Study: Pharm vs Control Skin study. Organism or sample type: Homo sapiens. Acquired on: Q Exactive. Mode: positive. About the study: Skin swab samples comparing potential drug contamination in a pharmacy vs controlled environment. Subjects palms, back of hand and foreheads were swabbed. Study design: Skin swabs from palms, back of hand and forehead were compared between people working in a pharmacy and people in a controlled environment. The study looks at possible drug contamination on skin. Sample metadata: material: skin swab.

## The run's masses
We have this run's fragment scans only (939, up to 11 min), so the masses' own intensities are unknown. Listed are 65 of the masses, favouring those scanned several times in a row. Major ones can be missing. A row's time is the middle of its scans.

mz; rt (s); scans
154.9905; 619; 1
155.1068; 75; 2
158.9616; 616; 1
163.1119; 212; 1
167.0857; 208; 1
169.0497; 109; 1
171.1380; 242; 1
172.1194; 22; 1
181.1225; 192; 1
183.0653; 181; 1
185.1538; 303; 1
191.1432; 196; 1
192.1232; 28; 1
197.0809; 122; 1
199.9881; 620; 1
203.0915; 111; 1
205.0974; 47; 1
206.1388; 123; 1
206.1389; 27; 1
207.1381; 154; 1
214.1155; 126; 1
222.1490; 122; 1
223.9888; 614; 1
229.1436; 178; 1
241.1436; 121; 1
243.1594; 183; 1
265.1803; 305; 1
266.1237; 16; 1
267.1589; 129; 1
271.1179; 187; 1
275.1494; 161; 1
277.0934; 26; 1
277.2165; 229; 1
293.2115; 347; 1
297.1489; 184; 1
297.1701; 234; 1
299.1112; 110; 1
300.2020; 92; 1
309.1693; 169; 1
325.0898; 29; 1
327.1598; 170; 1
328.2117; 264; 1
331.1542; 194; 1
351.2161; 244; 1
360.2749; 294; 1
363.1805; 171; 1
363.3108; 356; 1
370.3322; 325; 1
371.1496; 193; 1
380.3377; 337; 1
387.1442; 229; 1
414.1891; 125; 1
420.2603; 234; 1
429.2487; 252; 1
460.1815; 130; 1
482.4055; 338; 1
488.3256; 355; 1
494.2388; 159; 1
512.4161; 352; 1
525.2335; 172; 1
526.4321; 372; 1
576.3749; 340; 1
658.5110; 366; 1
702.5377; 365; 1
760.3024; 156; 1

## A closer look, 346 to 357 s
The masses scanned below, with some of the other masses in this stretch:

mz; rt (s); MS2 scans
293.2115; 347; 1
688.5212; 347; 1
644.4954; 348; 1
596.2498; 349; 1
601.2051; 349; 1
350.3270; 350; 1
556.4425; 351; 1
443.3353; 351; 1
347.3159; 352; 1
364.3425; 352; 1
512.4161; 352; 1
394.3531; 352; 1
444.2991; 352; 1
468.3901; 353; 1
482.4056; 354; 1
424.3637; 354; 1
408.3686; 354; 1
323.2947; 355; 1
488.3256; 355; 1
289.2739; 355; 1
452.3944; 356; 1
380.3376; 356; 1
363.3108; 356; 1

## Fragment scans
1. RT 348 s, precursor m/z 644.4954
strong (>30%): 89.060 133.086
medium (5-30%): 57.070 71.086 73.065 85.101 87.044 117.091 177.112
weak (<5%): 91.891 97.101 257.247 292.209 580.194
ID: Tentatively CCCCCCCCCCCCOCCOCCOCCOCCOCCOCCOCCOCCOCCOCCO or a related isomer (C32H66O11, [M+NH4]+).
Annotated peaks: 57.070 C4H9+; 71.086 C5H11+; 73.065 C4H9O+; 85.101 C6H13+; 87.044 C4H7O2+; 89.060 C4H9O2+; 97.101 C7H13+; 117.091 C6H13O2+; 133.086 C6H13O3+; 177.112 C8H17O4+

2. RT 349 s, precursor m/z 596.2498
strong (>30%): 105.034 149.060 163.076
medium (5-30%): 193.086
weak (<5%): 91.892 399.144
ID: Likely formula C32H34O10 ([M+NH4]+, ion C32H38NO10+).
Annotated peaks: 105.034 C7H5O+; 149.060 C9H9O2+; 163.076 C10H11O2+; 193.086 C11H13O3+

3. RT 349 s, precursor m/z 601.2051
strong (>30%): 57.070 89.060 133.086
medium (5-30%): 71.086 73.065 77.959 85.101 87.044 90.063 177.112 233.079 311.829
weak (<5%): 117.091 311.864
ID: Appears at about the same time as scan 2, and the two masses fit one molecule, C32H34O10, as [M+NH4]+ there and [M+Na]+ here. That would make the ion C32H34NaO10+.
Annotated peaks: 57.070 C4H9+; 71.086 C5H11+; 73.065 C4H9O+; 85.101 C6H13+; 87.044 C4H7O2+; 89.060 C4H9O2+; 117.091 C6H13O2+; 133.086 C6H13O3+; 177.112 C8H17O4+; 233.079 C11H14NaO4+

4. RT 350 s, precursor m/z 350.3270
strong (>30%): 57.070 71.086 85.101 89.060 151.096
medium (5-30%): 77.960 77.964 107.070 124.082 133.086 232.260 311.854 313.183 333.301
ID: Tentatively 2-[2-(2-tridecoxyethoxy)ethoxy]ethanol, CCCCCCCCCCCCCOCCOCCOCCO or a related isomer (C19H40O4, [M+NH4]+). Class: Organooxygen compounds.
Annotated peaks: 57.070 C4H9+; 71.086 C5H11+; 85.101 C6H13+; 107.070 C4H11O3+; 151.096 C6H15O4+; 333.301 C19H41O4+ (loss of NH3)

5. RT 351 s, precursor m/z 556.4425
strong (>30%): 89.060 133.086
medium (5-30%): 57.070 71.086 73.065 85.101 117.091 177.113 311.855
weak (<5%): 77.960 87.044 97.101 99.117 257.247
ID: Likely Octaethylene glycol monododecyl ether, CCCCCCCCCCCCOCCOCCOCCOCCOCCOCCOCCOCCO or a close isomer (C28H58O9, [M+NH4]+).
Annotated peaks: 57.070 C4H9+; 71.086 C5H11+; 73.065 C4H9O+; 85.101 C6H13+; 87.044 C4H7O2+; 89.060 C4H9O2+; 117.091 C6H13O2+; 133.086 C6H13O3+; 177.113 C8H17O4+; 257.247 C16H33O2+

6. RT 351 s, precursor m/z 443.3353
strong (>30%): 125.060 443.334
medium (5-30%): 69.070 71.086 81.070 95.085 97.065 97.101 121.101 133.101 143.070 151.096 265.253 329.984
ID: Likely formula C23H48O6 ([M+Na]+, ion C23H48NaO6+). Class: Organooxygen compounds. This ion alone may not settle the call.
Annotated peaks: 69.070 C5H9+; 71.086 C5H11+; 81.070 C6H9+; 95.085 C7H11+; 97.065 C6H9O+; 97.101 C7H13+; 121.101 C9H13+; 125.060 C7H9O2+; 133.101 C10H13+; 143.070 C7H11O3+; 151.096 C6H15O4+; 443.334 C23H48NaO6+ precursor

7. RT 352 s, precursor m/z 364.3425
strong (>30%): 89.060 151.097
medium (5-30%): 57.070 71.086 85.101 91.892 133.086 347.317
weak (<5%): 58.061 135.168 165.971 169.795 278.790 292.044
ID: Tentatively 2-[2-(2-tetradecoxyethoxy)ethoxy]ethanol, CCCCCCCCCCCCCCOCCOCCOCCO or a related isomer (C20H42O4, [M+NH4]+). Class: Organooxygen compounds.
Annotated peaks: 57.070 C4H9+; 71.086 C5H11+; 85.101 C6H13+; 151.097 C6H15O4+
Structure candidates for C20H42O4 [M+NH4]+, most likely first: 2-[2-(2-tetradecoxyethoxy)ethoxy]ethanol, CCCCCCCCCCCCCCOCCOCCOCCO 39%; something else 61%

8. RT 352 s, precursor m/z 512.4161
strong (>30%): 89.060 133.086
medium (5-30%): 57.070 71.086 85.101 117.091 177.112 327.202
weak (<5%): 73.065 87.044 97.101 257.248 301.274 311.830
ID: Tentatively Dodecylheptaglycol, CCCCCCCCCCCCOCCOCCOCCOCCOCCOCCOCCO or a related isomer (C26H54O8, [M+NH4]+).
Annotated peaks: 57.070 C4H9+; 71.086 C5H11+; 85.101 C6H13+; 89.060 C4H9O2+; 117.091 C6H13O2+; 133.086 C6H13O3+; 177.112 C8H17O4+; 327.202 C14H31O8+

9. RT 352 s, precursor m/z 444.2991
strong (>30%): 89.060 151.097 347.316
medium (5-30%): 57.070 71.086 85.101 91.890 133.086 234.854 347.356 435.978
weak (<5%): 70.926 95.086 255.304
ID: Tentatively 2-[2-(2-tetradecoxyethoxy)ethoxy]ethyl hydrogen sulfate, CCCCCCCCCCCCCCOCCOCCOCCOS(=O)(=O)O or a related isomer (C20H42O7S, [M+NH4]+). Class: Organic sulfuric acids and derivatives.
Annotated peaks: 57.070 C4H9+; 71.086 C5H11+; 85.101 C6H13+; 89.060 C4H9O2+; 95.086 C7H11+; 133.086 C6H13O3+; 151.097 C6H15O4+; 255.304 C18H39+; 347.316 C20H43O4+ (loss of H3NO3S)

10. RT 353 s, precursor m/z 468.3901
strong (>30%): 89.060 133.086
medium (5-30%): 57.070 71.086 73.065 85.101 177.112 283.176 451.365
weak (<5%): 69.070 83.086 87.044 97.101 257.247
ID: Tentatively Hexaethylene glycol monododecyl ether, CCCCCCCCCCCCOCCOCCOCCOCCOCCOCCO or a related isomer (C24H50O7, [M+NH4]+). Class: Organooxygen compounds.
Annotated peaks: 57.070 C4H9+; 71.086 C5H11+; 73.065 C4H9O+; 85.101 C6H13+; 257.247 C16H33O2+; 283.176 C12H27O7+

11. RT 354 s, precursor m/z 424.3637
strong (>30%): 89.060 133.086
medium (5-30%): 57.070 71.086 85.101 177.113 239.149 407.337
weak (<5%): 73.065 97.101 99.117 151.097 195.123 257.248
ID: Tentatively Laureth-5, CCCCCCCCCCCCOCCOCCOCCOCCOCCO or a related isomer (C22H46O6, [M+NH4]+).
Annotated peaks: 57.070 C4H9+; 71.086 C5H11+; 73.065 C4H9O+; 85.101 C6H13+; 239.149 C10H23O6+; 407.337 C22H47O6+ (loss of NH3)

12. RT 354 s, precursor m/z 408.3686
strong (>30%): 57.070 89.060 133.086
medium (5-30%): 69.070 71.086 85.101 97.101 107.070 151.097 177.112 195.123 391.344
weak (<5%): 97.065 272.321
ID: Tentatively 2-[2-[2-(2-tetradecoxyethoxy)ethoxy]ethoxy]ethanol, CCCCCCCCCCCCCCOCCOCCOCCOCCO or a related isomer (C22H46O5, [M+NH4]+). Class: Organooxygen compounds.
Annotated peaks: 57.070 C4H9+; 69.070 C5H9+; 71.086 C5H11+; 85.101 C6H13+; 97.065 C6H9O+; 97.101 C7H13+; 107.070 C4H11O3+; 151.097 C6H15O4+; 195.123 C8H19O5+

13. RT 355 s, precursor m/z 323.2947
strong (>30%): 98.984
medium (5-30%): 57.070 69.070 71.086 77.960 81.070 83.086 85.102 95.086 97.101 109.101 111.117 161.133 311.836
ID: Best ion formula, uncertain: C21H39O2+. Some main peaks are unassigned, so the spectrum may be mixed.

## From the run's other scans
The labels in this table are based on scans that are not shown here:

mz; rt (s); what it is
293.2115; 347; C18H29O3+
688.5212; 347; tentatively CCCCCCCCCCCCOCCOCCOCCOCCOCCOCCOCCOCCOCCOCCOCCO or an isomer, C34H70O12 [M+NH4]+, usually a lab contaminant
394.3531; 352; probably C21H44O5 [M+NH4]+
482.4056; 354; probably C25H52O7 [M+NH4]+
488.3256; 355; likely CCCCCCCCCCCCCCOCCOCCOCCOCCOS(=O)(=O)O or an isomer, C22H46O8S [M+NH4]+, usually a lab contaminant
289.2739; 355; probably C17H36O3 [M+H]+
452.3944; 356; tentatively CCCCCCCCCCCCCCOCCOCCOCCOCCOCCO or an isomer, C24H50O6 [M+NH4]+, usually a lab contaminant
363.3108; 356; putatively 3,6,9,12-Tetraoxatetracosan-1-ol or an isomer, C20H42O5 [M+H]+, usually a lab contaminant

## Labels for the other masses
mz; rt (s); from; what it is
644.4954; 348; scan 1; tentatively CCCCCCCCCCCCOCCOCCOCCOCCOCCOCCOCCOCCOCCOCCO or an isomer, C32H66O11 [M+NH4]+, usually a lab contaminant
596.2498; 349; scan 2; probably C32H34O10 [M+NH4]+
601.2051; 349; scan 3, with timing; probably [M+Na]+ of the molecule that gives 596.2498 (C32H34O10)
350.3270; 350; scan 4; tentatively 2-[2-(2-tridecoxyethoxy)ethoxy]ethanol or an isomer, C19H40O4 [M+NH4]+, usually a lab contaminant
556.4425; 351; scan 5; likely Octaethylene glycol monododecyl ether or an isomer, C28H58O9 [M+NH4]+, usually a lab contaminant
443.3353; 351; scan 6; probably C23H48O6 [M+Na]+
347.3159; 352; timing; probably [M+H]+ of the molecule that gives 364.3425 (tentatively 2-[2-(2-tetradecoxyethoxy)ethoxy]ethanol or an isomer), usually a lab contaminant
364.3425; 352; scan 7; tentatively 2-[2-(2-tetradecoxyethoxy)ethoxy]ethanol or an isomer, C20H42O4 [M+NH4]+, usually a lab contaminant
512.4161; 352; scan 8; tentatively Dodecylheptaglycol or an isomer, C26H54O8 [M+NH4]+, usually a lab contaminant
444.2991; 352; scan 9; tentatively 2-[2-(2-tetradecoxyethoxy)ethoxy]ethyl hydrogen sulfate or an isomer, C20H42O7S [M+NH4]+, usually a lab contaminant
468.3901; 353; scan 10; tentatively Hexaethylene glycol monododecyl ether or an isomer, C24H50O7 [M+NH4]+, usually a lab contaminant
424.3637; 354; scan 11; tentatively Laureth-5 or an isomer, C22H46O6 [M+NH4]+, usually a lab contaminant
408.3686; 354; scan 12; tentatively 2-[2-[2-(2-tetradecoxyethoxy)ethoxy]ethoxy]ethanol or an isomer, C22H46O5 [M+NH4]+, usually a lab contaminant
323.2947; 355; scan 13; tentatively C21H39O2+ (the spectrum may be mixed)
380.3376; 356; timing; probably [M+NH4]+ of the molecule that gives 363.3108 (putatively 3,6,9,12-Tetraoxatetracosan-1-ol or an isomer), usually a lab contaminant

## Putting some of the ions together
- At 349 s, 2 masses probably come from one molecule, C32H34O10: 596.2498 [M+NH4]+ and 601.2051 [M+Na]+.
- At 352 s, 2 masses probably come from one molecule, tentatively 2-[2-(2-tetradecoxyethoxy)ethoxy]ethanol or an isomer (C20H42O4), usually a lab contaminant: 364.3425 [M+NH4]+ and 347.3159 [M+H]+.
- At 356 s, 2 masses probably come from one molecule, putatively 3,6,9,12-Tetraoxatetracosan-1-ol or an isomer (C20H42O5), usually a lab contaminant: 363.3108 [M+H]+ and 380.3376 [M+NH4]+.